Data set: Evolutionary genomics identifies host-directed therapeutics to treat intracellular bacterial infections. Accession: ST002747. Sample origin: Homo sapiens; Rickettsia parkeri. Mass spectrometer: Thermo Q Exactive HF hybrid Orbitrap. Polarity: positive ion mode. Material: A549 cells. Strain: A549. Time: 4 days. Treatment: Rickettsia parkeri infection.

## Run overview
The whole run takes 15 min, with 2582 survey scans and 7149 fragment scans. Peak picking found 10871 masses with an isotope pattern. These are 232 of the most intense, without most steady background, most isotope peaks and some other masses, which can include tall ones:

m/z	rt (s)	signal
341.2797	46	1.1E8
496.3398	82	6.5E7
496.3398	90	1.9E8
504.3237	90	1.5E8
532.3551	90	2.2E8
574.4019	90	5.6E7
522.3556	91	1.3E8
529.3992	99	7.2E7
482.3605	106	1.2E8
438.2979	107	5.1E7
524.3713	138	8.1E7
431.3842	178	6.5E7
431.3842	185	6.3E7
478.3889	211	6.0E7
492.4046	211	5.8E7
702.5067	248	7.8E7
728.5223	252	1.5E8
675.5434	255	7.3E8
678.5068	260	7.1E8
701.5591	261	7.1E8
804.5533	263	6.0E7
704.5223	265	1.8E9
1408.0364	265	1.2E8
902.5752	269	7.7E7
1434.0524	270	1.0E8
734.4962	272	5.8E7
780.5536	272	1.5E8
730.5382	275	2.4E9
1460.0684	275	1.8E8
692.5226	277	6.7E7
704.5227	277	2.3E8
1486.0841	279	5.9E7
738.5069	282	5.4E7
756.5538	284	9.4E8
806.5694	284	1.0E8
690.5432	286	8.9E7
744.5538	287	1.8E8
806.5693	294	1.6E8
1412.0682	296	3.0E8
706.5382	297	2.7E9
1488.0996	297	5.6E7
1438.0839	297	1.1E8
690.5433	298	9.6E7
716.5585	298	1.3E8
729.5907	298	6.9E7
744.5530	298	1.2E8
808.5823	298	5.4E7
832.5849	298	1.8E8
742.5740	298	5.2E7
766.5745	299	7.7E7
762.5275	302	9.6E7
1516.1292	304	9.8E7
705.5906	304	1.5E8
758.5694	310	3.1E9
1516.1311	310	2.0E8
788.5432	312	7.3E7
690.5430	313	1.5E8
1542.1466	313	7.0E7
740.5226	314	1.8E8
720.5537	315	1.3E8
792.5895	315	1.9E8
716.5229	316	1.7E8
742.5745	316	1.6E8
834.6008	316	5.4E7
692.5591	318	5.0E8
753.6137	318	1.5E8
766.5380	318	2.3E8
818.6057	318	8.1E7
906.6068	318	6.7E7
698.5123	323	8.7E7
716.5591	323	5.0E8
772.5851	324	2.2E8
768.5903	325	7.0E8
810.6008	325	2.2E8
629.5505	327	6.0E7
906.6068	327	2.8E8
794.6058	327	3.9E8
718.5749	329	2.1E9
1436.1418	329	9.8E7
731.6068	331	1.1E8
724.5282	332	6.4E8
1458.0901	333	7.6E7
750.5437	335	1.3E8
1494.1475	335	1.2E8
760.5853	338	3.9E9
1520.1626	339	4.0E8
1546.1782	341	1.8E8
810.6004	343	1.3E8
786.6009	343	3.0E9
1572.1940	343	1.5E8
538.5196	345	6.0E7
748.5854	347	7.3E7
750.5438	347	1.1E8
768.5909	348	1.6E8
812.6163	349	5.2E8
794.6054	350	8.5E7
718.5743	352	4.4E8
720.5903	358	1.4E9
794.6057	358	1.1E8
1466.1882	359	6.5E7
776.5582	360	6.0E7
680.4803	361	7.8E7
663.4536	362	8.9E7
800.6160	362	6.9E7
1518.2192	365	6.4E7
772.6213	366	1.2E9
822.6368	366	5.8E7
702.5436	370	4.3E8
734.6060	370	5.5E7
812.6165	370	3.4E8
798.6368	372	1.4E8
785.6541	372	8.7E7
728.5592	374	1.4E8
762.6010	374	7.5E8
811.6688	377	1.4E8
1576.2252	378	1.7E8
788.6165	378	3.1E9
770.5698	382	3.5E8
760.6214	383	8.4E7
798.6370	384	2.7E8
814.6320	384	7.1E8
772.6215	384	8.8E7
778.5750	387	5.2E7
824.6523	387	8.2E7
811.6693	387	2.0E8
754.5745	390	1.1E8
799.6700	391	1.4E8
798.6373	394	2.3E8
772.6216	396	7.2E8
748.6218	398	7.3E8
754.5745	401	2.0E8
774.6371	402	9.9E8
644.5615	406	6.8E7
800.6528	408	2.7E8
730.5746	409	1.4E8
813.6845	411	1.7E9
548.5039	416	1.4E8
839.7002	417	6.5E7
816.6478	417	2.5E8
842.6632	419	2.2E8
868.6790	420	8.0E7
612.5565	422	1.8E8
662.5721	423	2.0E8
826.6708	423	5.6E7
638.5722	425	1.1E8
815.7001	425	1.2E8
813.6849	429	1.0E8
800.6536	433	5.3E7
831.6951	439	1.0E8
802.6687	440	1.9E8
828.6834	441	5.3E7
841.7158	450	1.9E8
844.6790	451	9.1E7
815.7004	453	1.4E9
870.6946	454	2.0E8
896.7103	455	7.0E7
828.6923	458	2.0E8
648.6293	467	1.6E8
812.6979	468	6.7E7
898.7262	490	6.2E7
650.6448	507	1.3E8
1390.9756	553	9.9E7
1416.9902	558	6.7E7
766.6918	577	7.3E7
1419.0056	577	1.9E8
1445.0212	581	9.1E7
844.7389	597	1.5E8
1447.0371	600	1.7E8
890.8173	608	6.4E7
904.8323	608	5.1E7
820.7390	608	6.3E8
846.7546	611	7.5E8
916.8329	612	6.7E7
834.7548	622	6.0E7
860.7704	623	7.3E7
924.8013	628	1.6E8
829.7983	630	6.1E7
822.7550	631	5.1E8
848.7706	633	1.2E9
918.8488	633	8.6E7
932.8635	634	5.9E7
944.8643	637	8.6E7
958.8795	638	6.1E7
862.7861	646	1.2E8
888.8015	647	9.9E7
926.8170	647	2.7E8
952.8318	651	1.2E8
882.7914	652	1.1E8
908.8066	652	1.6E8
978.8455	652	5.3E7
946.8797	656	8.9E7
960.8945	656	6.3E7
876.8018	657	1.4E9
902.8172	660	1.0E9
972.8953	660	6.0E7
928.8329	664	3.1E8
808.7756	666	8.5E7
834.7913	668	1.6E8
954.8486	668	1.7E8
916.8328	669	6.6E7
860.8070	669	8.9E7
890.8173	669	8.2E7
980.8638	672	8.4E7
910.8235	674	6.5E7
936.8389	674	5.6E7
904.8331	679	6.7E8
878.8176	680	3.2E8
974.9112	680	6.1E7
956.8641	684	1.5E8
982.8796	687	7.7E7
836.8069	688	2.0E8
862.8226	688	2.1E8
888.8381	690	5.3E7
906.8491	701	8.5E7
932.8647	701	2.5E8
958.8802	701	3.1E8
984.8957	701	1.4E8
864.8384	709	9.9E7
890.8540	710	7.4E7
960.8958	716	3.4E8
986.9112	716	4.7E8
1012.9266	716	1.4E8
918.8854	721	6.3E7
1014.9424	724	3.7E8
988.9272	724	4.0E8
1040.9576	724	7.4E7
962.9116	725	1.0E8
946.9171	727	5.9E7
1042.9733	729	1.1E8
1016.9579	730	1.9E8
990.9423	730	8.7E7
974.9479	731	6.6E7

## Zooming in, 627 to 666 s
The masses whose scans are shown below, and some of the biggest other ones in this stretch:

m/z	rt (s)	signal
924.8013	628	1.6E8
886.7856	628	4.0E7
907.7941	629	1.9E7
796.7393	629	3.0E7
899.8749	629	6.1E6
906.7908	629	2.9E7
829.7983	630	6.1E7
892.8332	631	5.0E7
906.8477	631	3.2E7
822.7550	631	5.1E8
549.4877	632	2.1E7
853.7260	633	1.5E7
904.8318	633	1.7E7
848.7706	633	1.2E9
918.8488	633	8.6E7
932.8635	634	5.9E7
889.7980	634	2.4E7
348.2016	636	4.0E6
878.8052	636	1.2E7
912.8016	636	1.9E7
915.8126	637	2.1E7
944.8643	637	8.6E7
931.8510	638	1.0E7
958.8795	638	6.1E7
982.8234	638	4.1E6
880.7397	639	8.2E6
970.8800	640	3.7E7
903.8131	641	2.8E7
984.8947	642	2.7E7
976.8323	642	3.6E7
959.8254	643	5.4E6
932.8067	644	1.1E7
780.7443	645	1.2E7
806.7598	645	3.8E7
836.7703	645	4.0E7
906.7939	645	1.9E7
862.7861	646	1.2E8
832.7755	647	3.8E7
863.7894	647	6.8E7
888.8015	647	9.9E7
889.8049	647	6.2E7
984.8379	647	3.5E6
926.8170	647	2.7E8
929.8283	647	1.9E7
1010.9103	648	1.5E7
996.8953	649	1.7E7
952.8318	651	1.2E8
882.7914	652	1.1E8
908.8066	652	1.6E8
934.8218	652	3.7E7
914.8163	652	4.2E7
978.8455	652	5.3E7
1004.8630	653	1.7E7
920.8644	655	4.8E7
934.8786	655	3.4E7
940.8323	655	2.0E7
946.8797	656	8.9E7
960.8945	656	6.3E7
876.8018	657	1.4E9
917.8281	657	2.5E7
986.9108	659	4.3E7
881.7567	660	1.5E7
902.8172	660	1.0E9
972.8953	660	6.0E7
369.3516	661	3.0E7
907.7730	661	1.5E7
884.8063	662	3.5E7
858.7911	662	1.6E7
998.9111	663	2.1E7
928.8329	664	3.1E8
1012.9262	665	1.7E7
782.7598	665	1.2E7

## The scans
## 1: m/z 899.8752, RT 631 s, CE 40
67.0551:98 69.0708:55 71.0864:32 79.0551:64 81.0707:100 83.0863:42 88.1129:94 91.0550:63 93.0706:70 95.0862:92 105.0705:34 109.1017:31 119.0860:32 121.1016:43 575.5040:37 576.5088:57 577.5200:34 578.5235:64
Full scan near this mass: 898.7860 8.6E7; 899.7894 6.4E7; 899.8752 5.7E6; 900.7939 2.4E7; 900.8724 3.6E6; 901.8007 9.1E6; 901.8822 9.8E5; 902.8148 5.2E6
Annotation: Fragments with one fitting formula: 121.1016 C9H13+, 119.0860 C9H11+, 109.1017 C8H13+, 105.0705 C8H9+, 95.0862 C7H11+, 93.0706 C7H9+, 91.0550 C7H7+, 88.1129 C5H14N+, 83.0863 C6H11+, 81.0707 C6H9+, 79.0551 C6H7+, 71.0864 C5H11+, 69.0708 C5H9+, 67.0551 C5H7+. Possible markers: 91.0550 (benzyl or tropylium). The spectrum may be mixed.

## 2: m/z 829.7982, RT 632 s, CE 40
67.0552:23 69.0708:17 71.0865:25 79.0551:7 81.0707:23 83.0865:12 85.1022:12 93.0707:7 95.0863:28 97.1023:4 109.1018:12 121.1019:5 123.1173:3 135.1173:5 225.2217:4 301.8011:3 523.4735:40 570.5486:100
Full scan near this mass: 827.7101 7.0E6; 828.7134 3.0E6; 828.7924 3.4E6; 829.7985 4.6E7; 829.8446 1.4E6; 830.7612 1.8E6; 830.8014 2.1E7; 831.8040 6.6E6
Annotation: Fragments with one fitting formula: 121.1019 C9H13+, 109.1018 C8H13+, 95.0863 C7H11+, 93.0707 C7H9+, 85.1022 C6H13+, 83.0865 C6H11+, 81.0707 C6H9+, 79.0551 C6H7+, 71.0865 C5H11+, 69.0708 C5H9+, 67.0552 C5H7+.

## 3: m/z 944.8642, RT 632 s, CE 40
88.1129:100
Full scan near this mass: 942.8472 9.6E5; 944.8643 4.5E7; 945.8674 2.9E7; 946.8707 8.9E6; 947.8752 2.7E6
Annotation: Tentative composition C60H114NO6+. (p = 0.84)

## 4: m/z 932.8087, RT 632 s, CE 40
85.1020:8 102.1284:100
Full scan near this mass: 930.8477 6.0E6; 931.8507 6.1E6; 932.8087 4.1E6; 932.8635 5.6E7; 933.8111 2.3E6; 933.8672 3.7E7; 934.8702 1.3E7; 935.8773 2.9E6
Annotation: Tentative composition C61H106NO5+. A better scan would help confirm this. (p = 0.69) The spectrum may be mixed.
Peaks: 85.1020 C6H13+

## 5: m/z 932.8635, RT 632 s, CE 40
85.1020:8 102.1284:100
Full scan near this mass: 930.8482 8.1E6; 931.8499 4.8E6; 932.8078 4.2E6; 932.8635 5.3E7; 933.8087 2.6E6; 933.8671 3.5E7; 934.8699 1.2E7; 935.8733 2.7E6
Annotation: Tentative composition C59H114NO6+. (p = 0.80).
Peaks: 85.1020 C6H13+

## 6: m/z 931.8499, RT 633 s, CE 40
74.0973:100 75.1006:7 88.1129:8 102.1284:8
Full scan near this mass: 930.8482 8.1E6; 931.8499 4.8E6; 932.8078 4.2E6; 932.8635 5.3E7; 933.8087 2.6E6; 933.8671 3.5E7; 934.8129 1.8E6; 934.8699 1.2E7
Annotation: Composition C59H112NO6+; not identified further. (p = 0.93) Class: Glycerolipids. The selected precursor is its M+1 isotope peak.

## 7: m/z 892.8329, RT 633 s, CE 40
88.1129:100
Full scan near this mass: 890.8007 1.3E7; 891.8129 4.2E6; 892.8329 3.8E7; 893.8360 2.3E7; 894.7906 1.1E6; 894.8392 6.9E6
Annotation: Tentative composition C56H110NO6+. (p = 0.87)

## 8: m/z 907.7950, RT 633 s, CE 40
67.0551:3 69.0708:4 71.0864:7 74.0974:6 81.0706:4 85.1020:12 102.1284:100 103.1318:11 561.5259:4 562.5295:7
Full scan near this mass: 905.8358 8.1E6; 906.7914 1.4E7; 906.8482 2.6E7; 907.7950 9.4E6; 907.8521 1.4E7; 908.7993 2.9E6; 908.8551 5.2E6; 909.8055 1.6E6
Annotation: Tentative composition C59H104NO5+. The selected precursor is its M+1 isotope peak. (p = 0.72) The spectrum may be mixed.

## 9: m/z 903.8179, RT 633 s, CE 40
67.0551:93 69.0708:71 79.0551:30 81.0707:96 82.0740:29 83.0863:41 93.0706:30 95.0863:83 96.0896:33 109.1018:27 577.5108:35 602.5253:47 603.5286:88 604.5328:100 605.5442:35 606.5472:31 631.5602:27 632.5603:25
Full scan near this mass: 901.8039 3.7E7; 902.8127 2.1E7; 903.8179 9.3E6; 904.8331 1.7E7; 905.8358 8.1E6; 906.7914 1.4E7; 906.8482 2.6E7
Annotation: Fragments with one fitting formula: 109.1018 C8H13+, 95.0863 C7H11+, 93.0706 C7H9+, 83.0863 C6H11+, 81.0707 C6H9+, 79.0551 C6H7+, 69.0708 C5H9+, 67.0551 C5H7+.

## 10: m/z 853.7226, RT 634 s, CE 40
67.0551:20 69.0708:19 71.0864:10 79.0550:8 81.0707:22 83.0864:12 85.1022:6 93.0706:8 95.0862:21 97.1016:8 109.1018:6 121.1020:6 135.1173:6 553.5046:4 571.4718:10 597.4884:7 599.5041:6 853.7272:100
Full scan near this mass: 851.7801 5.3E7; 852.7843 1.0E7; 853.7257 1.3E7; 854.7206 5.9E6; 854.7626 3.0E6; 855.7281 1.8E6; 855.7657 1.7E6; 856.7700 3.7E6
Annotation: C53H98NaO6+; most likely C53H98O6 as [M+Na]+. No structure assigned. (p = 0.72). Class: Glycerolipids.
Peaks: 67.0551 C5H7+; 69.0708 C5H9+; 71.0864 C5H11+; 79.0550 C6H7+; 81.0707 C6H9+; 83.0864 C6H11+; 85.1022 C6H13+; 93.0706 C7H9+; 95.0862 C7H11+; 97.1016 C7H13+; 109.1018 C8H13+; 121.1020 C9H13+; 135.1173 C10H15+; 571.4718 C35H64NaO4+; 597.4884 C37H66NaO4+; 599.5041 C37H68NaO4+; 853.7272 C53H98NaO6+ (precursor)

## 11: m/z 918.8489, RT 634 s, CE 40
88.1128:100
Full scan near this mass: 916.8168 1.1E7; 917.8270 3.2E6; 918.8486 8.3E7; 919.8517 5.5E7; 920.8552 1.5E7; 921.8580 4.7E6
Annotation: Tentative composition C58H112NO6+. (p = 0.82)

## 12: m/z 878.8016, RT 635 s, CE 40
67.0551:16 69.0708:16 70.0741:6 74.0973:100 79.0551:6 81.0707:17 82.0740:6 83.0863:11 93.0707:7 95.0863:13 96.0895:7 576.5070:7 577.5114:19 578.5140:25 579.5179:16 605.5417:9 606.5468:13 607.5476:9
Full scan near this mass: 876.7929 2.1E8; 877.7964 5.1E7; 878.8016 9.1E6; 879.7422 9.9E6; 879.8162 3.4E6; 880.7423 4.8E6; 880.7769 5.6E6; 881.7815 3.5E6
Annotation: Fragments with one fitting formula: 95.0863 C7H11+, 93.0707 C7H9+, 83.0863 C6H11+, 81.0707 C6H9+, 79.0551 C6H7+, 74.0973 C4H12N+, 69.0708 C5H9+, 67.0551 C5H7+.

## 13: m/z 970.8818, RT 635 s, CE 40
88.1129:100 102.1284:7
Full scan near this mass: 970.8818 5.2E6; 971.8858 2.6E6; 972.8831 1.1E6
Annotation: Tentative composition C62H116NO6+. (p = 0.89)

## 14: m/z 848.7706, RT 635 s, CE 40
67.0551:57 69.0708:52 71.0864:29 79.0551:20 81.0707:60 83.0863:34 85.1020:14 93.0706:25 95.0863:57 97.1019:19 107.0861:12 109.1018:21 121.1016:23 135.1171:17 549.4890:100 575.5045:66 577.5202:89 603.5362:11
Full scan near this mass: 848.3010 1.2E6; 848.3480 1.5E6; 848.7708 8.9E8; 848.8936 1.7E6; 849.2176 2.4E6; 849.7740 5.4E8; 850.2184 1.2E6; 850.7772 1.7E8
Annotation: Comes out with scan 10, and together they fit one molecule, C53H98O6, as [M+Na]+ there and [M+NH4]+ here. triacylglycerol; TG 50:2; C53H98O6; [M+NH4]+. Sum composition; the individual chains are not resolved.
Peaks: 67.0551 C5H7+; 69.0708 C5H9+; 71.0864 C5H11+; 79.0551 C6H7+; 81.0707 C6H9+; 83.0863 C6H11+; 85.1020 C6H13+; 93.0706 C7H9+; 95.0863 C7H11+; 97.1019 C7H13+; 107.0861 C8H11+; 109.1018 C8H13+; 121.1016 C9H13+; 135.1171 C10H15+

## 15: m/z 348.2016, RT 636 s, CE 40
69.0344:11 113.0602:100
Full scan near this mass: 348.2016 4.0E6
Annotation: [M+NH4]+ of C16H26O7; a weak lead is Tetraethylene glycol dimethacrylate, C=C(C)C(=O)OCCOCCOCCOCCOC(=O)C(=C)C or something close to it. (p = 0.51).
Candidates for C16H26O7 [M+NH4]+, with the chance of each: Tetraethylene glycol dimethacrylate, C=C(C)C(=O)OCCOCCOCCOCCOC(=O)C(=C)C (0.33); C=C(C)C(=O)OCCOCC(OCC)OCCOC(=O)C(=C)C (0.04); none of these (0.63)
Peaks: 69.0344 C4H5O+; 113.0602 C6H9O2+

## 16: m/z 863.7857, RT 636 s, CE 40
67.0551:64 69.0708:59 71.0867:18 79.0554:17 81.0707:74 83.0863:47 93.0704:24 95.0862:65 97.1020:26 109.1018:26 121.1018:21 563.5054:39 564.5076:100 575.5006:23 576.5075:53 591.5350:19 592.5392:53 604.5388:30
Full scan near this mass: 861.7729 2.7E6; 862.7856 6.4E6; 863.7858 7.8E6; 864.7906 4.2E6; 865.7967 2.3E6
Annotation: Composition C54H104NO6+; not identified further. The selected precursor is its M+1 isotope peak. (p = 0.93)

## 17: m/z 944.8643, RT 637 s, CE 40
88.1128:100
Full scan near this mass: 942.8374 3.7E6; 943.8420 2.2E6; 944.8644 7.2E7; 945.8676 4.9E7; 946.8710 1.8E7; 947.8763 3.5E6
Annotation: Tentative composition C60H114NO6+. (p = 0.87)

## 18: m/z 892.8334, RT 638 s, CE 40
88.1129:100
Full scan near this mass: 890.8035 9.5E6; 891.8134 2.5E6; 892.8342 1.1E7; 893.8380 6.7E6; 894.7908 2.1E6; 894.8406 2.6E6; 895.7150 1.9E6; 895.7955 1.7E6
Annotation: Tentative composition C56H110NO6+. (p = 0.78).
Peaks: 88.1129 C5H14N+

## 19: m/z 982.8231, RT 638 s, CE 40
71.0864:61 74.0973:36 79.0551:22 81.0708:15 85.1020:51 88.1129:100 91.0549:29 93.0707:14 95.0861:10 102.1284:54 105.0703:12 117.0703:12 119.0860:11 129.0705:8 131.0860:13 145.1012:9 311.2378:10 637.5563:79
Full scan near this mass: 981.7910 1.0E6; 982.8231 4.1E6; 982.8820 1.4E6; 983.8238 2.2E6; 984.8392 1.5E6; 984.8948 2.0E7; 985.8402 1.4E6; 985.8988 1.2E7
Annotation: Tentative composition C65H108NO5+. This ion alone may not settle the call. (p = 0.79).
Peaks: 71.0864 C5H11+; 74.0973 C4H12N+; 79.0551 C6H7+; 81.0708 C6H9+; 85.1020 C6H13+; 88.1129 C5H14N+; 91.0549 C7H7+; 93.0707 C7H9+; 95.0861 C7H11+; 102.1284 C6H16N+; 105.0703 C8H9+; 117.0703 C9H9+; 119.0860 C9H11+; 129.0705 C10H9+; 131.0860 C10H11+; 145.1012 C11H13+

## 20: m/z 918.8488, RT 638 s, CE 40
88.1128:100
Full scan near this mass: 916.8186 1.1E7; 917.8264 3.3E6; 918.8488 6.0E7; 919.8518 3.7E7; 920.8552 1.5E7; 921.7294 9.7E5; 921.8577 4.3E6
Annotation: Tentative composition C58H112NO6+. (p = 0.82)

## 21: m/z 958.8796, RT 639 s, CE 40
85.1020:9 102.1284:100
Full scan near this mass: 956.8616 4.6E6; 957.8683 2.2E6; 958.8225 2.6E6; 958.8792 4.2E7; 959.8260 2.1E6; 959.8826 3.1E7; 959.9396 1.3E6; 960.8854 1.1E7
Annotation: Tentative composition C61H116NO6+. (p = 0.83).
Peaks: 85.1020 C6H13+

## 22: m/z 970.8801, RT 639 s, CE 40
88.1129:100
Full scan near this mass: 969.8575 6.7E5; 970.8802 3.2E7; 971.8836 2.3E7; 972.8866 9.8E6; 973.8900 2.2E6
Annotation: Tentative composition C62H116NO6+. (p = 0.89) Class: Glycerolipids.

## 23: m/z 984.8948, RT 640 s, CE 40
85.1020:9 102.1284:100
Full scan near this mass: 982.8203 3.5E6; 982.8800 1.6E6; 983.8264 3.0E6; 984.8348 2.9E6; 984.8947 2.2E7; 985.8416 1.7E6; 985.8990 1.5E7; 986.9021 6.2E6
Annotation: Tentative composition C63H118NO6+. (p = 0.86).
Peaks: 85.1020 C6H13+

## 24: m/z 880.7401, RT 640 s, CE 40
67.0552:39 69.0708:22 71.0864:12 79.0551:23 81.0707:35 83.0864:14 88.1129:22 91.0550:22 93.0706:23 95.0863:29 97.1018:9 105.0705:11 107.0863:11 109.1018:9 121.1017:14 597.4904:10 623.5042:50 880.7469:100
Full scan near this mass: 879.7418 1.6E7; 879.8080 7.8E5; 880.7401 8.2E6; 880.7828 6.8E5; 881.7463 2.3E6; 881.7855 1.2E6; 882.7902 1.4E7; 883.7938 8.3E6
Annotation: Fragments with one fitting formula: 121.1017 C9H13+, 109.1018 C8H13+, 107.0863 C8H11+, 105.0705 C8H9+, 97.1018 C7H13+, 95.0863 C7H11+, 93.0706 C7H9+, 91.0550 C7H7+, 88.1129 C5H14N+, 83.0864 C6H11+, 81.0707 C6H9+, 79.0551 C6H7+, 71.0864 C5H11+, 69.0708 C5H9+, 67.0552 C5H7+. Possible markers: 91.0550 (benzyl or tropylium).

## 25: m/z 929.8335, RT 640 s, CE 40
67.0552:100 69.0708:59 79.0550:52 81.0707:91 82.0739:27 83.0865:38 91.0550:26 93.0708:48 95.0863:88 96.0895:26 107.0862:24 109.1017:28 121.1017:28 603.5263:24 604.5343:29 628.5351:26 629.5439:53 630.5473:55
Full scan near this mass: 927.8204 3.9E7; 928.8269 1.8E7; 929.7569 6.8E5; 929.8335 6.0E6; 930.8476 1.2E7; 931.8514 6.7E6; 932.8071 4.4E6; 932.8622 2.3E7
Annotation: Fragments with one fitting formula: 121.1017 C9H13+, 109.1017 C8H13+, 107.0862 C8H11+, 95.0863 C7H11+, 93.0708 C7H9+, 91.0550 C7H7+, 83.0865 C6H11+, 81.0707 C6H9+, 79.0550 C6H7+, 69.0708 C5H9+, 67.0552 C5H7+. Possible markers: 91.0550 (benzyl or tropylium).

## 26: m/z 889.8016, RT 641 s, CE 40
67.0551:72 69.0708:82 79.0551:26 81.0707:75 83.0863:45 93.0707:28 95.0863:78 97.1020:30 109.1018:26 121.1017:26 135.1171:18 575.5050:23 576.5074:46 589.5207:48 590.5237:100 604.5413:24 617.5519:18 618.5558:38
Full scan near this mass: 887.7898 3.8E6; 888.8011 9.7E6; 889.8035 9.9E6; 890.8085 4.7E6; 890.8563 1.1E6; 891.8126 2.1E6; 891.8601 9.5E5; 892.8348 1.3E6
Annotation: Composition C56H106NO6+; not identified further. The selected precursor is its M+1 isotope peak. (p = 0.96)

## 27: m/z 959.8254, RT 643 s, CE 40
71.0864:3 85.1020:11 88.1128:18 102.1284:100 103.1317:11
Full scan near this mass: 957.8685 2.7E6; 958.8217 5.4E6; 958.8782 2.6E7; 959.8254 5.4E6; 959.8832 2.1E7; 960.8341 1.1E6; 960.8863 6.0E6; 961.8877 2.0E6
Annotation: Fragments with one fitting formula: 102.1284 C6H16N+, 88.1128 C5H14N+, 85.1020 C6H13+. The spectrum may be mixed.

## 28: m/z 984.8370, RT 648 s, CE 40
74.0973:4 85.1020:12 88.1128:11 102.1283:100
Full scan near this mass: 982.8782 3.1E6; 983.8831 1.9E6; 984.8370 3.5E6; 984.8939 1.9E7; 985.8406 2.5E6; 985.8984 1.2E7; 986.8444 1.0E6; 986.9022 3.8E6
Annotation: Tentative composition C60H115KNO6+. This ion alone may not settle the call. (p = 0.68) The spectrum may be mixed.
Peaks: 74.0973 C4H12N+; 85.1020 C6H13+; 88.1128 C5H14N+; 102.1283 C6H16N+

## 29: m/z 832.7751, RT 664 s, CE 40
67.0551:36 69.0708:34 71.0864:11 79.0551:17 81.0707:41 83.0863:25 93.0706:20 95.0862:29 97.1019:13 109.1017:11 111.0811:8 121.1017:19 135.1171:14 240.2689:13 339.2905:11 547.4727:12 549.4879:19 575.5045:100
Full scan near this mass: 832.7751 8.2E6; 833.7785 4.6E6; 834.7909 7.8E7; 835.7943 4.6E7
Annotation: Composition C53H102NO5+; not identified further. (p = 0.92).
Peaks: 67.0551 C5H7+; 69.0708 C5H9+; 71.0864 C5H11+; 79.0551 C6H7+; 81.0707 C6H9+; 83.0863 C6H11+; 93.0706 C7H9+; 95.0862 C7H11+; 97.1019 C7H13+; 109.1017 C8H13+; 111.0811 C7H11O+; 121.1017 C9H13+; 135.1171 C10H15+; 339.2905 C21H39O3+

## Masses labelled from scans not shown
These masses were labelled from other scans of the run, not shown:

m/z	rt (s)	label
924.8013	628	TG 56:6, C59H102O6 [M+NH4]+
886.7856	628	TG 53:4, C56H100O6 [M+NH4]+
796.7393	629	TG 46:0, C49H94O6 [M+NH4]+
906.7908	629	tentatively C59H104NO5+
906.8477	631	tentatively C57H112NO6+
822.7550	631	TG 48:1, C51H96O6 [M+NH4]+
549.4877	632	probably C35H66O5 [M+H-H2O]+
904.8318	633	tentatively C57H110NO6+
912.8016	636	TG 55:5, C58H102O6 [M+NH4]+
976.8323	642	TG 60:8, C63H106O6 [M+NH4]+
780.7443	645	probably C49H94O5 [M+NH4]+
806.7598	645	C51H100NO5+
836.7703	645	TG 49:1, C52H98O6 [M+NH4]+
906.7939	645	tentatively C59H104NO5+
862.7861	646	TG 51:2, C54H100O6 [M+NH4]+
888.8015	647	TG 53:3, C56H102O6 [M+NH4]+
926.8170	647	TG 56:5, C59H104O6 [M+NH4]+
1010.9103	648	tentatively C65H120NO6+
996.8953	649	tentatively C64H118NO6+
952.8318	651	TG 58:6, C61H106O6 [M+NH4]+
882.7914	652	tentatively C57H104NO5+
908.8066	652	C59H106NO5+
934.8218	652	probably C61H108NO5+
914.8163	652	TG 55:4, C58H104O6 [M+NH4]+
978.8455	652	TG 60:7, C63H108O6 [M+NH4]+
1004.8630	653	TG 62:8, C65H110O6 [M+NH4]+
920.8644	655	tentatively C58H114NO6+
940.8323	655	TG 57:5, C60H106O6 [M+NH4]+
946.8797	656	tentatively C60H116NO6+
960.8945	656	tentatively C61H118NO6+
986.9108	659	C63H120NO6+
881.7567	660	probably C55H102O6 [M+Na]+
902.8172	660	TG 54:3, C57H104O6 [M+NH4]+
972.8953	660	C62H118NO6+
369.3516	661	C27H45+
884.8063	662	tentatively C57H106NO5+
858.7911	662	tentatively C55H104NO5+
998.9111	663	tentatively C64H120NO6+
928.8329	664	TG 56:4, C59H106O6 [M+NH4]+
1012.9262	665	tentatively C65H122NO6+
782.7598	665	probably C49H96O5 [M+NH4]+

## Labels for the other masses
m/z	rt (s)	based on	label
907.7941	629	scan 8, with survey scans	probably an isotope peak of 906.7908
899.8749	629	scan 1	unknown
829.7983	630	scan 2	unknown
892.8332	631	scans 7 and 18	tentatively C56H110NO6+
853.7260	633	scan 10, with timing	probably [M+Na]+ of the molecule that gives 848.7706 (TG 50:2)
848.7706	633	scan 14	TG 50:2, C53H98O6 [M+NH4]+
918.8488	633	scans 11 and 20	tentatively C58H112NO6+
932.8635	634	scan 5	tentatively C59H114NO6+
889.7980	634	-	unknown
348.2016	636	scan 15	tentatively Tetraethylene glycol dimethacrylate or an isomer, C16H26O7 [M+NH4]+, usually a lab contaminant
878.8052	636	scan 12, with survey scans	probably an isotope peak of 874.7862
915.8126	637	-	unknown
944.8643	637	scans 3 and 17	tentatively C60H114NO6+
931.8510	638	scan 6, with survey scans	probably an isotope peak of 930.8476
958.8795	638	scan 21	tentatively C61H116NO6+
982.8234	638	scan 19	tentatively C65H108NO5+
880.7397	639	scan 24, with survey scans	probably an isotope peak of 879.7418
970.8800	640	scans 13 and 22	tentatively C62H116NO6+
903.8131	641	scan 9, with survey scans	probably an isotope peak of 900.8016
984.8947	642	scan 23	tentatively C63H118NO6+
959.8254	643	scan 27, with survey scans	probably an isotope peak of 958.8225
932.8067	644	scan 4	tentatively C61H106NO5+ (the spectrum may be mixed)
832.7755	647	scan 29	C53H102NO5+
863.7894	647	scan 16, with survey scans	probably an isotope peak of 862.7861
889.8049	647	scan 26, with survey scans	probably an isotope peak of 888.8015
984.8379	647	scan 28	tentatively C60H115KNO6+ (the spectrum may be mixed)
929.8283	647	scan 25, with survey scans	probably an isotope peak of 926.8170
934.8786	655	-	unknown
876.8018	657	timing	probably [M+NH4]+ of the molecule that gives 881.7567 (C55H102O6)
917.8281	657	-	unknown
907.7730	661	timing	probably [M+Na]+ of the molecule that gives 902.8172 (TG 54:3)

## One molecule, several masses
- At 633 s, 2 masses probably come from one molecule, TG 50:2 (C53H98O6): 848.7706 [M+NH4]+ and 853.7260 [M+Na]+.
- At 660 s, 2 masses probably come from one molecule, TG 54:3 (C57H104O6): 902.8172 [M+NH4]+ and 907.7730 [M+Na]+.
- At 660 s, 2 masses probably come from one molecule, C55H102O6: 881.7567 [M+Na]+ and 876.8018 [M+NH4]+.